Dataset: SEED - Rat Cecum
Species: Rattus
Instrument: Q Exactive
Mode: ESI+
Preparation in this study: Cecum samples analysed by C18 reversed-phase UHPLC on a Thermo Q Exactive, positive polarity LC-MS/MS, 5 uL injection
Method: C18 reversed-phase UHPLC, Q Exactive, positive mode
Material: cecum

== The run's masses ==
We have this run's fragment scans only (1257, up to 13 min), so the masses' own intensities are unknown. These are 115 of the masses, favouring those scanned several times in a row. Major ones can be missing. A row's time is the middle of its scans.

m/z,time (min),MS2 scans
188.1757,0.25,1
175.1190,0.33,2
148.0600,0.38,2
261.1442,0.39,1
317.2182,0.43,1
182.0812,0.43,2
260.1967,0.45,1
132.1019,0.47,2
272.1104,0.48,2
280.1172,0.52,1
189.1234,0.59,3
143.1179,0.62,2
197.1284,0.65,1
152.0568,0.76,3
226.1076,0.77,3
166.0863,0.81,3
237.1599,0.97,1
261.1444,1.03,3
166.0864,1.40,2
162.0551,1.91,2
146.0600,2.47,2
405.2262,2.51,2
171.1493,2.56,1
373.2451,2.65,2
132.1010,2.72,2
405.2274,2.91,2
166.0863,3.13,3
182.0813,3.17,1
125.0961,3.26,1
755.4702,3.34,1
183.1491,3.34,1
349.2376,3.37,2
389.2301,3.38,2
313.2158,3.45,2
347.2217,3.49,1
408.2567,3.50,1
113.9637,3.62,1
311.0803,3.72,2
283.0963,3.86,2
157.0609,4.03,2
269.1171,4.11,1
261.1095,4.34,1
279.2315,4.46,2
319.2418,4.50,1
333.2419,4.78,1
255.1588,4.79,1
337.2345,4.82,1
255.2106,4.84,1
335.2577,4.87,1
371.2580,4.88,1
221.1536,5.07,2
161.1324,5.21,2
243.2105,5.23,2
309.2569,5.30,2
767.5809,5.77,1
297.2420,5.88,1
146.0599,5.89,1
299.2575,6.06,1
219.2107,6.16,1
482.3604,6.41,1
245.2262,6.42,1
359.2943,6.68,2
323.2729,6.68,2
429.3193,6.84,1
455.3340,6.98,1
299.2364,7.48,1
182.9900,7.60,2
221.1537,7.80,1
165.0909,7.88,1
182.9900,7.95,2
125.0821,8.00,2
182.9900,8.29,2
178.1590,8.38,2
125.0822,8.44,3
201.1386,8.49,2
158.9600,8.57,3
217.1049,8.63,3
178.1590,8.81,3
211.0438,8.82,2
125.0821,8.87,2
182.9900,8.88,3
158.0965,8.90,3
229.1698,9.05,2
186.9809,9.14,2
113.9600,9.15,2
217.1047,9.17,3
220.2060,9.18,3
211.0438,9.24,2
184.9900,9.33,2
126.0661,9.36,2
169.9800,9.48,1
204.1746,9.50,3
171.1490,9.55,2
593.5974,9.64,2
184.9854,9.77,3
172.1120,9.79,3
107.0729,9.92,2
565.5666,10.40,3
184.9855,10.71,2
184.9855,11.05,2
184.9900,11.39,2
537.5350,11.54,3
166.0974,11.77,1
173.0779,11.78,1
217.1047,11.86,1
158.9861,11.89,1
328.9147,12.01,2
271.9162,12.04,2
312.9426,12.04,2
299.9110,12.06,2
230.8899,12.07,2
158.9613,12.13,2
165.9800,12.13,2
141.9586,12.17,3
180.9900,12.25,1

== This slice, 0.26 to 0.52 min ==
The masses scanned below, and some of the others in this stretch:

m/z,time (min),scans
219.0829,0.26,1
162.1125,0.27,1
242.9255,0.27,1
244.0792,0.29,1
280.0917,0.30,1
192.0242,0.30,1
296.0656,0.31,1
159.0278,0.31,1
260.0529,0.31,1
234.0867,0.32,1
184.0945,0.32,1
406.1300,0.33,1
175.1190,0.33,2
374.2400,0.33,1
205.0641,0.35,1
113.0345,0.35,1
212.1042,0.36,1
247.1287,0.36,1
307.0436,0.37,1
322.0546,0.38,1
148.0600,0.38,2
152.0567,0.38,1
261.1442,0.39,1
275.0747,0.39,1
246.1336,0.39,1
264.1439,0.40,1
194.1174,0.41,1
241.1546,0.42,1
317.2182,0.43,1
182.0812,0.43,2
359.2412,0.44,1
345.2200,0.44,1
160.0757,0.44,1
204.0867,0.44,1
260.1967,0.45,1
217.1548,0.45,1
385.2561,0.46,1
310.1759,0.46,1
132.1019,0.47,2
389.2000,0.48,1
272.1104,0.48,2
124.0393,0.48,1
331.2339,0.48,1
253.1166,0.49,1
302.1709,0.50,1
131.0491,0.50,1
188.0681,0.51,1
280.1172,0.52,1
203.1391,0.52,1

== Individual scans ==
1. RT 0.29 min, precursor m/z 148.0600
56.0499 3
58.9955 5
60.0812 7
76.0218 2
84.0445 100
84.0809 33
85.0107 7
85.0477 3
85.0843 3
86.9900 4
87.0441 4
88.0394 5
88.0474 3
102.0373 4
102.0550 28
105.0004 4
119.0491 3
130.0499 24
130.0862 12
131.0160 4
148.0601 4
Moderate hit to glutamic acid, NC(CCC(=O)O)C(=O)O; C5H9NO4 as [M+H]+. The formula is firmer than the structure. The isomer 3-hydroxypropionyl glycine (O=C(O)CNC(=O)CCO) fits about as well. Belongs to Organic acids and derivatives > Carboxylic acids and derivatives.
Assigned peaks: m/z 148.0601 C5H10NO4+ precursor; m/z 130.0499 C5H8NO3+; m/z 102.0550 C4H8NO2+; m/z 84.0445 C4H6NO+; m/z 56.0499 C3H6N+

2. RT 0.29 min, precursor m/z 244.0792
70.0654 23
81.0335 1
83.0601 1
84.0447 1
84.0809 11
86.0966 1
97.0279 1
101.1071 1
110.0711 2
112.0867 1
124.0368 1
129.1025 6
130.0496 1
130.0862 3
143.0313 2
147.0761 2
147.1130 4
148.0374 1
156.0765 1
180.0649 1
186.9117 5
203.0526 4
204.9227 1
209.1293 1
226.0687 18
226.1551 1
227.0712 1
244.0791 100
Tentatively N-acetylglucosamine, CC(=O)NC1C(O)OC(CO)C(O)C1O or a related isomer (C8H15NO6, [M+Na]+). Likely class: Organooxygen compounds.
Chance of each structure for C8H15NO6 [M+Na]+: N-acetylglucosamine, CC(=O)NC1C(O)OC(CO)C(O)C1O, p=34%; N-Acetyl-D-Mannosamine, CC(=O)NC(C=O)C(O)C(O)C(O)CO, p=19%; not listed, p=47%
Assigned peaks: m/z 244.0791 C8H15NNaO6+ precursor; m/z 226.0687 C8H13NNaO5+; m/z 203.0526 C6H12NaO6+; m/z 143.0313 C4H8NaO4+; m/z 130.0862 C6H12NO2+; m/z 124.0368 C4H7NNaO2+; m/z 84.0809 C5H10N+; m/z 70.0654 C4H8N+

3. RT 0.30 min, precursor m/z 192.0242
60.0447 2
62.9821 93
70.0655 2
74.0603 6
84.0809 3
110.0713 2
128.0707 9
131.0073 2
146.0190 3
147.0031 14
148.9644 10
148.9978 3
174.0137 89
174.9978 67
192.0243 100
Elutes with scan 1, and together they fit one molecule, C5H9NO4, as [M+H]+ there and [M+2Na-H]+ here. From this scan alone: Mass differences fit NH3 to 174.9978, H2O to 174.0137, CH3NO to 147.0031, C5H7NO3 to 62.9821. No confident formula. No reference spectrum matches.

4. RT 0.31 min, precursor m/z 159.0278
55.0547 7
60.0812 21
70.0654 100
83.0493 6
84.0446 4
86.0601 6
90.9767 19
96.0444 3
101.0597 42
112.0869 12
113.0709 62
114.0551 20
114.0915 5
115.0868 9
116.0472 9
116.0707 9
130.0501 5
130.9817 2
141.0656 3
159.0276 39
Reads as inorganic or metal-containing ion. A better scan would help confirm this.

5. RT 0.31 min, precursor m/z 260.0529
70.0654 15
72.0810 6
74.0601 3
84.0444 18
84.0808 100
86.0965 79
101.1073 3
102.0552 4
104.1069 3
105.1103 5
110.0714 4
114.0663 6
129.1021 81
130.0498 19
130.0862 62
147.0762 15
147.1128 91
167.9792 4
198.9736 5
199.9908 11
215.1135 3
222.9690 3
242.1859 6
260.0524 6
Elutes with scan 2, and the two masses fit one molecule, C8H15NO6, as [M+Na]+ there and [M+K]+ here. From this scan alone: Tentative composition C11H11NNaO5+. This ion alone may not settle the call. Some main peaks are unassigned, so the spectrum may be mixed.

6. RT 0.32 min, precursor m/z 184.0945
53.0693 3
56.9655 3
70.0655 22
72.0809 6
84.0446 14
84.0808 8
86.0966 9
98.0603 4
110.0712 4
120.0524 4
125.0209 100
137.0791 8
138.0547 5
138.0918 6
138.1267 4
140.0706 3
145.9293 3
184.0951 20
[M+Na]+ of C7H15NO3; best candidate, uncertain: Carnitine, C[N+](C)(C)CC(O)CC(=O)O.
Chance of each structure for C7H16NO3 [M+Na]+: Carnitine, C[N+](C)(C)CC(O)CC(=O)O, p=58%; not listed, p=42%
Assigned peaks: m/z 184.0951 C7H15NNaO3+ precursor; m/z 125.0209 C4H6NaO3+; m/z 86.0966 C5H12N+; m/z 84.0808 C5H10N+; m/z 84.0446 C4H6NO+; m/z 72.0809 C4H10N+; m/z 70.0655 C4H8N+

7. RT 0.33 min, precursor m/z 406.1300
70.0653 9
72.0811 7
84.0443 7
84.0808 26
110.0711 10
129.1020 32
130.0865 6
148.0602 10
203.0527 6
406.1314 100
Tentative composition C14H25NNaO11+. A better scan would help confirm this.
Assigned peaks: m/z 406.1314 C14H25NNaO11+ precursor; m/z 203.0527 C6H12NaO6+; m/z 148.0602 C5H10NO4+; m/z 130.0865 C6H12NO2+; m/z 84.0808 C5H10N+; m/z 84.0443 C4H6NO+; m/z 72.0811 C4H10N+; m/z 70.0653 C4H8N+

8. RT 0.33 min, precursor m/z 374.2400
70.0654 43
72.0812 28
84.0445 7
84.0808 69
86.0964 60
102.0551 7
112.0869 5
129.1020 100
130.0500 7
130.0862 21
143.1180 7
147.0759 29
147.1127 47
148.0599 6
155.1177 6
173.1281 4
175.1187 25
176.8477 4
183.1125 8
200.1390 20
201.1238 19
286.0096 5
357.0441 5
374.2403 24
Tentatively asparagylleucyllysine, CC(C)CC(NC(=O)C(N)CC(N)=O)C(=O)NC(CCCCN)C(=O)O or a related isomer (C16H31N5O5, [M+H]+). Likely class: Polypeptides.
Chance of each structure for C16H31N5O5 [M+H]+: asparagylleucyllysine, CC(C)CC(NC(=O)C(N)CC(N)=O)C(=O)NC(CCCCN)C(=O)O, p=21%; asparagylisoleucyllysine, CCC(C)C(NC(=O)C(N)CC(N)=O)C(=O)NC(CCCCN)C(=O)O, p=7%; not listed, p=72%
Assigned peaks: m/z 374.2403 C16H32N5O5+ precursor; m/z 201.1238 C9H17N2O3+; m/z 200.1390 C9H18N3O2+; m/z 183.1125 C9H15N2O2+; m/z 175.1187 C6H15N4O2+; m/z 173.1281 C8H17N2O2+; m/z 155.1177 C8H15N2O+; m/z 148.0599 C5H10NO4+; m/z 147.1127 C6H15N2O2+; m/z 147.0759 C5H11N2O3+; m/z 143.1180 C7H15N2O+; m/z 130.0862 C6H12NO2+; m/z 130.0500 C5H8NO3+; m/z 129.1020 C6H13N2O+; m/z 112.0869 C5H10N3+; m/z 102.0551 C4H8NO2+; m/z 86.0964 C5H12N+; m/z 84.0808 C5H10N+; m/z 84.0445 C4H6NO+; m/z 72.0812 C4H10N+; m/z 70.0654 C4H8N+

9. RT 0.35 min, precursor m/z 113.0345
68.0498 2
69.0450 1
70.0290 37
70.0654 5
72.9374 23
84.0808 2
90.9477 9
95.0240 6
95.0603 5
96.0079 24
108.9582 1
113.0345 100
Likely Uracil, O=c1cc[nH]c(=O)[nH]1 (C4H4N2O2, [M+H]+). Likely class: Diazines.
Chance of each structure for C4H4N2O2 [M+H]+: Uracil, O=c1cc[nH]c(=O)[nH]1, p=79%; not listed, p=21%
Assigned peaks: m/z 113.0345 C4H5N2O2+ precursor; m/z 96.0079 C4H2NO2+; m/z 95.0240 C4H3N2O+; m/z 70.0290 C3H4NO+

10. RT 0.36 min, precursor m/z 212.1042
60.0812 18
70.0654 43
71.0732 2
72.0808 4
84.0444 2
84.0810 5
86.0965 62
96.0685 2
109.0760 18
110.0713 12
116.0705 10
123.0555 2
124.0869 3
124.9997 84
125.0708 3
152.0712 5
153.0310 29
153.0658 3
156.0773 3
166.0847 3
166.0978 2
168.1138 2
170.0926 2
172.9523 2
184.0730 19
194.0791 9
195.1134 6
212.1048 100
Likely 2-[ethoxy(hydroxy)phosphoryl]oxyethyl-trimethylazanium, CCOP(=O)(O)OCC[N+](C)(C)C (C7H19NO4P, [M]+).
Chance of each structure for C7H19NO4P [M]+: 2-[ethoxy(hydroxy)phosphoryl]oxyethyl-trimethylazanium, CCOP(=O)(O)OCC[N+](C)(C)C, p=74%; not listed, p=26%
Assigned peaks: m/z 212.1048 C7H19NO4P+ precursor; m/z 184.0730 C5H15NO4P+ phosphocholine head group; m/z 153.0310 C4H10O4P+; m/z 124.9997 C2H6O4P+; m/z 86.0965 C5H12N+; m/z 84.0810 C5H10N+; m/z 72.0808 C4H10N+; m/z 70.0654 C4H8N+; m/z 60.0812 C3H10N+ protonated trimethylamine

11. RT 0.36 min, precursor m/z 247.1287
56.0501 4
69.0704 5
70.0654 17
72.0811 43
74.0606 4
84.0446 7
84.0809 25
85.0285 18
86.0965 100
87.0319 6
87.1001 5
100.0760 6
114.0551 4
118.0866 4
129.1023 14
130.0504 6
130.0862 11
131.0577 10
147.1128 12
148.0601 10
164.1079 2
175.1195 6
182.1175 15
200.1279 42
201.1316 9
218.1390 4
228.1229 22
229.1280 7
Tentatively aspartylleucine, CC(C)CC(NC(=O)C(N)CC(=O)O)C(=O)O or a related isomer (C10H18N2O5, [M+H]+). Likely class: Carboxylic acids and derivatives.
Assigned peaks: m/z 148.0601 C5H10NO4+; m/z 147.1128 C6H15N2O2+; m/z 130.0862 C6H12NO2+; m/z 130.0504 C5H8NO3+; m/z 129.1023 C6H13N2O+; m/z 118.0866 C5H12NO2+; m/z 114.0551 C5H8NO2+; m/z 100.0760 C5H10NO+; m/z 86.0965 C5H12N+; m/z 85.0285 C4H5O2+; m/z 84.0809 C5H10N+; m/z 84.0446 C4H6NO+; m/z 74.0606 C3H8NO+; m/z 72.0811 C4H10N+; m/z 70.0654 C4H8N+; m/z 69.0704 C5H9+

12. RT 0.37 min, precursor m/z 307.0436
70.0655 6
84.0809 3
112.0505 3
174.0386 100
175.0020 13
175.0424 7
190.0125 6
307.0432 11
[M+K]+ of C10H12N4O5; best candidate, uncertain: Inosine, O=c1nc[nH]c2c1ncn2C1OC(CO)C(O)C1O.
Assigned peaks: m/z 307.0432 C10H12KN4O5+ precursor; m/z 175.0020 C5H4KN4O+; m/z 174.0386 C4H6N4O4+•; m/z 70.0655 C4H8N+

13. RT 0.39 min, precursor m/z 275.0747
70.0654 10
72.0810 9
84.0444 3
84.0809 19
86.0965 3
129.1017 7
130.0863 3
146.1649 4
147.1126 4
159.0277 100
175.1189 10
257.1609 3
Likely Deoxyinosine, O=c1[nH]cnc2c1ncn2C1CC(O)C(CO)O1 (C10H12N4O4, [M+Na]+). Likely class: Purine nucleosides.
Chance of each structure for C10H12N4O4 [M+Na]+: Deoxyinosine, O=c1[nH]cnc2c1ncn2C1CC(O)C(CO)O1, p=74%; not listed, p=26%
Assigned peaks: m/z 159.0277 C5H4N4NaO+; m/z 84.0809 C5H10N+; m/z 72.0810 C4H10N+; m/z 70.0654 C4H8N+

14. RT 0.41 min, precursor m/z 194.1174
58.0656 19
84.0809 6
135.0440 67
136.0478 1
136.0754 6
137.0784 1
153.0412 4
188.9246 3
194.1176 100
[M]+ of C11H16NO2; best candidate, uncertain: (4-carboxyphenyl)methyl-trimethylazanium, C[N+](C)(C)Cc1ccc(C(=O)O)cc1.
Chance of each structure for C11H16NO2 [M]+: (4-carboxyphenyl)methyl-trimethylazanium, C[N+](C)(C)Cc1ccc(C(=O)O)cc1, p=56%; (3-carboxyphenyl)methyl-trimethylazanium, C[N+](C)(C)Cc1cccc(C(=O)O)c1, p=6%; not listed, p=38%
Assigned peaks: m/z 194.1176 C11H16NO2+ precursor; m/z 136.0754 C8H10NO+; m/z 135.0440 C8H7O2+; m/z 84.0809 C5H10N+; m/z 58.0656 C3H8N+

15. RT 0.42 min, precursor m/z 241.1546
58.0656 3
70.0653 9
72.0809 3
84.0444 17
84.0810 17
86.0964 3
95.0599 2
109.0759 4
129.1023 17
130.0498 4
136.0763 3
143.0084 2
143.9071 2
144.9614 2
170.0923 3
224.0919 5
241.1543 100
Tentative composition C12H21N2O3+. A better scan would help confirm this.
Assigned peaks: m/z 241.1543 C12H21N2O3+ precursor; m/z 136.0763 C8H10NO+; m/z 130.0498 C5H8NO3+; m/z 129.1023 C6H13N2O+; m/z 109.0759 C6H9N2+; m/z 95.0599 C5H7N2+; m/z 86.0964 C5H12N+; m/z 84.0810 C5H10N+; m/z 84.0444 C4H6NO+; m/z 72.0809 C4H10N+; m/z 70.0653 C4H8N+; m/z 58.0656 C3H8N+

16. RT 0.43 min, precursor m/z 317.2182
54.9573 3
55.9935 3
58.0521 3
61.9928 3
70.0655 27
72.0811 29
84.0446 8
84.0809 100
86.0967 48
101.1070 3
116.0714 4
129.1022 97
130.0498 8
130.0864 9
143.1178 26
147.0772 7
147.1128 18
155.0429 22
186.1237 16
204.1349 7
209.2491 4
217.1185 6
Likely formula C14H28N4O4 ([M+H]+, ion C14H29N4O4+). Likely class: Polypeptides.
Chance of each structure for C14H28N4O4 [M+H]+: leucylglycyllysine, CC(C)CC(N)C(=O)NCC(=O)NC(CCCCN)C(=O)O, p=15%; isoleucylglycyllysine, CCC(C)C(N)C(=O)NCC(=O)NC(CCCCN)C(=O)O, p=6%; not listed, p=79%
Assigned peaks: m/z 217.1185 C9H17N2O4+; m/z 204.1349 C8H18N3O3+; m/z 186.1237 C8H16N3O2+; m/z 147.1128 C6H15N2O2+; m/z 147.0772 C5H11N2O3+; m/z 143.1178 C7H15N2O+; m/z 130.0864 C6H12NO2+; m/z 130.0498 C5H8NO3+; m/z 129.1022 C6H13N2O+; m/z 116.0714 C5H10NO2+; m/z 86.0967 C5H12N+; m/z 84.0809 C5H10N+; m/z 84.0446 C4H6NO+; m/z 72.0811 C4H10N+; m/z 70.0655 C4H8N+

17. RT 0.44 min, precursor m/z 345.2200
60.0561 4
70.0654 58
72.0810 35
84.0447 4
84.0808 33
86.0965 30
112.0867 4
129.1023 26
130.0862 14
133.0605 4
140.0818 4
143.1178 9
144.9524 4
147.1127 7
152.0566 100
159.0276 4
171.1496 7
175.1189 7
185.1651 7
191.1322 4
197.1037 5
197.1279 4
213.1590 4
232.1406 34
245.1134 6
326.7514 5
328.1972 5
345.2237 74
Fragments with one fitting formula: 171.1496 C9H19N2O+, 147.1127 C6H15N2O2+, 143.1178 C7H15N2O+, 130.0862 C6H12NO2+, 129.1023 C6H13N2O+, 86.0965 C5H12N+, 84.0808 C5H10N+, 72.0810 C4H10N+, 70.0654 C4H8N+. Possible markers: 86.0965 (leucine or isoleucine immonium), 84.0808 (lysine or pipecolate immonium), 70.0654 (proline immonium). No confident formula. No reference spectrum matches.

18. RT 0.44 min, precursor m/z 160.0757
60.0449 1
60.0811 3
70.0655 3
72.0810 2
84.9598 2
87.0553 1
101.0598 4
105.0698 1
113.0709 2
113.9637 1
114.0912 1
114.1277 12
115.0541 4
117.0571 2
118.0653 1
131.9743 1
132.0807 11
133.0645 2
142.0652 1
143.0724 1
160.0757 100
Tentative composition C10H10NO+.

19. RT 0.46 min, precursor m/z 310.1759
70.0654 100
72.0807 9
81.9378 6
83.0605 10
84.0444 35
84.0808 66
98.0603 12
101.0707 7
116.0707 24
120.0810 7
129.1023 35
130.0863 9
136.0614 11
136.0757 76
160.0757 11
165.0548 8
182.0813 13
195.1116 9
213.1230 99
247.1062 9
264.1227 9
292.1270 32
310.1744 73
Tentatively Pro-Pro-Pro, O=C(O)C1CCCN1C(=O)C1CCCN1C(=O)C1CCCN1 or a related isomer (C15H23N3O4, [M+H]+). Likely class: Polypeptides.
Assigned peaks: m/z 310.1744 C15H24N3O4+ precursor; m/z 264.1227 C14H18NO4+; m/z 213.1230 C10H17N2O3+; m/z 182.0813 C9H12NO3+; m/z 165.0548 C9H9O3+; m/z 160.0757 C10H10NO+; m/z 136.0757 C8H10NO+; m/z 136.0614 C4H10NO4+; m/z 130.0863 C6H12NO2+; m/z 129.1023 C6H13N2O+; m/z 120.0810 C8H10N+; m/z 116.0707 C5H10NO2+; m/z 101.0707 C4H9N2O+; m/z 98.0603 C5H8NO+; m/z 84.0808 C5H10N+; m/z 84.0444 C4H6NO+; m/z 83.0605 C4H7N2+; m/z 72.0807 C4H10N+; m/z 70.0654 C4H8N+

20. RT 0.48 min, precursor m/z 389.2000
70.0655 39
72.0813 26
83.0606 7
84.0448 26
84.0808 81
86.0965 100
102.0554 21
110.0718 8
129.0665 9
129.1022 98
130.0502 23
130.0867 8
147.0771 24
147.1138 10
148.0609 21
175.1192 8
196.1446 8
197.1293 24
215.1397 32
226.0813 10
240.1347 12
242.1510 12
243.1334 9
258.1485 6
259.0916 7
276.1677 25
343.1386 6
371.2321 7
Fragments with one fitting formula: 130.0867 C6H12NO2+, 130.0502 C5H8NO3+, 129.1022 C6H13N2O+, 102.0554 C4H8NO2+, 86.0965 C5H12N+, 84.0808 C5H10N+, 84.0448 C4H6NO+, 83.0606 C4H7N2+, 72.0813 C4H10N+, 70.0655 C4H8N+. Possible markers: 86.0965 (leucine or isoleucine immonium), 84.0808 (lysine or pipecolate immonium), 84.0448 (glutamate or glutamine fragment). No confident formula. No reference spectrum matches.

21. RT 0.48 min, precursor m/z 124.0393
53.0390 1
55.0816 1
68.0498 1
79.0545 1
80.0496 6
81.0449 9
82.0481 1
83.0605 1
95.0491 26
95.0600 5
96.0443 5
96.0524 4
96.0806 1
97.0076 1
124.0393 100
Ion formula C6H6NO2+; adduct and structure open.

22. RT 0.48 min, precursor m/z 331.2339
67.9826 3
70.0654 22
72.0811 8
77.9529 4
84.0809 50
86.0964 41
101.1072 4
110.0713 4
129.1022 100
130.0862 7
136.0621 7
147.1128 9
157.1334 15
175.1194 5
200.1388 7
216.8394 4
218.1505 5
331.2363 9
Tentatively alanylisoleucyllysine, CCC(C)C(NC(=O)C(C)N)C(=O)NC(CCCCN)C(=O)O or a related isomer (C15H30N4O4, [M+H]+). Likely class: Polypeptides.
Assigned peaks: m/z 331.2363 C15H31N4O4+ precursor; m/z 218.1505 C9H20N3O3+; m/z 200.1388 C9H18N3O2+; m/z 175.1194 C6H15N4O2+; m/z 157.1334 C8H17N2O+; m/z 147.1128 C6H15N2O2+; m/z 130.0862 C6H12NO2+; m/z 129.1022 C6H13N2O+; m/z 110.0713 C5H8N3+; m/z 101.1072 C5H13N2+; m/z 86.0964 C5H12N+; m/z 84.0809 C5H10N+; m/z 72.0811 C4H10N+; m/z 70.0654 C4H8N+

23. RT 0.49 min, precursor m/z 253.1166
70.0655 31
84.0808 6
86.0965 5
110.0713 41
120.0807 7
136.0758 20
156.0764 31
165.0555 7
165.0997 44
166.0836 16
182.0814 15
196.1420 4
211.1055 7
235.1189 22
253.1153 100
Tentative composition C10H18N2NaO4+.
Chance of each structure for C10H18N2O4 [M+Na]+: N,N'-Diacetyl-lysine, CC(=O)NCCCCC(NC(C)=O)C(=O)O, p=44%; not listed, p=56%
Assigned peaks: m/z 253.1153 C10H18N2NaO4+ precursor; m/z 211.1055 C8H16N2NaO3+; m/z 182.0814 C9H12NO3+; m/z 166.0836 C7H13NNaO2+; m/z 165.0997 C7H14N2NaO+; m/z 165.0555 C9H9O3+; m/z 136.0758 C8H10NO+; m/z 120.0807 C8H10N+; m/z 86.0965 C5H12N+; m/z 84.0808 C5H10N+; m/z 70.0655 C4H8N+

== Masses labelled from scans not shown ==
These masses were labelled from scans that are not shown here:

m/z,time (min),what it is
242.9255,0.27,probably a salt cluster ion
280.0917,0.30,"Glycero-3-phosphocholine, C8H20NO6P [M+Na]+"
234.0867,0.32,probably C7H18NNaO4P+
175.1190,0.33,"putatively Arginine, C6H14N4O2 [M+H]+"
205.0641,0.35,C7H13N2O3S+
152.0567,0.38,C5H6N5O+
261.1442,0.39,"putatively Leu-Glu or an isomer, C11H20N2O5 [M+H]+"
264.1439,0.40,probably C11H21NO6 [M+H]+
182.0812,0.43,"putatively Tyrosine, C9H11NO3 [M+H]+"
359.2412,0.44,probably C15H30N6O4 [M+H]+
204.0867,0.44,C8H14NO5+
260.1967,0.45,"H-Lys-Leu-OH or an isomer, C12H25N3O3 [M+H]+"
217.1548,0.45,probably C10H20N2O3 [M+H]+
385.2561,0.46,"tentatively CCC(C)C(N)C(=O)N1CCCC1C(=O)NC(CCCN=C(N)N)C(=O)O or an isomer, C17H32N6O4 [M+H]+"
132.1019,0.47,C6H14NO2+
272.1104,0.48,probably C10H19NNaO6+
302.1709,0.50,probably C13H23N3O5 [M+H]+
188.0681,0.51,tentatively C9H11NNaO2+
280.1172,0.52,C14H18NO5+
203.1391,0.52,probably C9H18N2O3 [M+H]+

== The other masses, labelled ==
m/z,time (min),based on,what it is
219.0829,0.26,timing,probably [M+2Na-H]+ of the molecule that gives 175.1190 (putatively Arginine)
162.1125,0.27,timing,probably [M+H]+ of the molecule that gives 184.0945 (tentatively Carnitine)
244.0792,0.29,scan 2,"tentatively N-acetylglucosamine or an isomer, C8H15NO6 [M+Na]+"
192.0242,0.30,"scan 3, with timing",probably [M+2Na-H]+ of the molecule that gives 148.0600 (tentatively glutamic acid or an isomer)
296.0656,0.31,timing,probably [M+K]+ of the molecule that gives 280.0917 (Glycero-3-phosphocholine)
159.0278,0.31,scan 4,probably an inorganic or metal-containing ion
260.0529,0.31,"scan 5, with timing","tentatively C11H11NNaO5+ (the spectrum may be mixed), though it may just be [M+K]+ of the molecule that gives 244.0792 (tentatively N-acetylglucosamine or an isomer)"
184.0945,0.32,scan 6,"tentatively Carnitine, C7H15NO3 [M+Na]+"
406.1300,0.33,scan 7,tentatively C14H25NNaO11+
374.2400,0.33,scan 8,"tentatively asparagylleucyllysine or an isomer, C16H31N5O5 [M+H]+"
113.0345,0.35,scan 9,"likely Uracil, C4H4N2O2 [M+H]+"
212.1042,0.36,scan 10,"likely 2-[ethoxy(hydroxy)phosphoryl]oxyethyl-trimethylazanium, C7H19NO4P [M]+"
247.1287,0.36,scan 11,"tentatively aspartylleucine or an isomer, C10H18N2O5 [M+H]+"
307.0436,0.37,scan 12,"tentatively Inosine, C10H12N4O5 [M+K]+"
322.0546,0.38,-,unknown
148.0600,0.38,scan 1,"tentatively glutamic acid or an isomer, C5H9NO4 [M+H]+"
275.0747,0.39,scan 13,"likely Deoxyinosine, C10H12N4O4 [M+Na]+"
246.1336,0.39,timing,probably [M+H-H2O]+ of the molecule that gives 264.1439 (C11H21NO6)
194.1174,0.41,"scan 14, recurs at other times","tentatively (4-carboxyphenyl)methyl-trimethylazanium, C11H16NO2 [M]+, usually a lab contaminant (perhaps background, or a peak's tail)"
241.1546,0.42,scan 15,tentatively C12H21N2O3+
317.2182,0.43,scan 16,probably C14H28N4O4 [M+H]+
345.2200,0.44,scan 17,unknown
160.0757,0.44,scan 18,tentatively C10H10NO+
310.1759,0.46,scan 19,"tentatively Pro-Pro-Pro or an isomer, C15H23N3O4 [M+H]+"
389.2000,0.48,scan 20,unknown
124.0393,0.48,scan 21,probably C6H6NO2+
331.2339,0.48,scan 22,"tentatively alanylisoleucyllysine or an isomer, C15H30N4O4 [M+H]+"
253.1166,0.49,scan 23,tentatively C10H18N2NaO4+
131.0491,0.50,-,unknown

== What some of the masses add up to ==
- At 0.30 min, 2 masses probably come from one molecule, Glycero-3-phosphocholine (C8H20NO6P): 280.0917 [M+Na]+ and 296.0656 [M+K]+.
- At 0.32 min, 2 masses probably come from one molecule, tentatively Carnitine (C7H15NO3): 184.0945 [M+Na]+ and 162.1125 [M+H]+.
- At 0.33 min, 2 masses probably come from one molecule, putatively Arginine (C6H14N4O2): 175.1190 [M+H]+ and 219.0829 [M+2Na-H]+.
- At 0.38 min, 2 masses probably come from one molecule, tentatively glutamic acid or an isomer (C5H9NO4): 148.0600 [M+H]+ and 192.0242 [M+2Na-H]+.
- At 0.40 min, 2 masses probably come from one molecule, C11H21NO6: 264.1439 [M+H]+ and 246.1336 [M+H-H2O]+.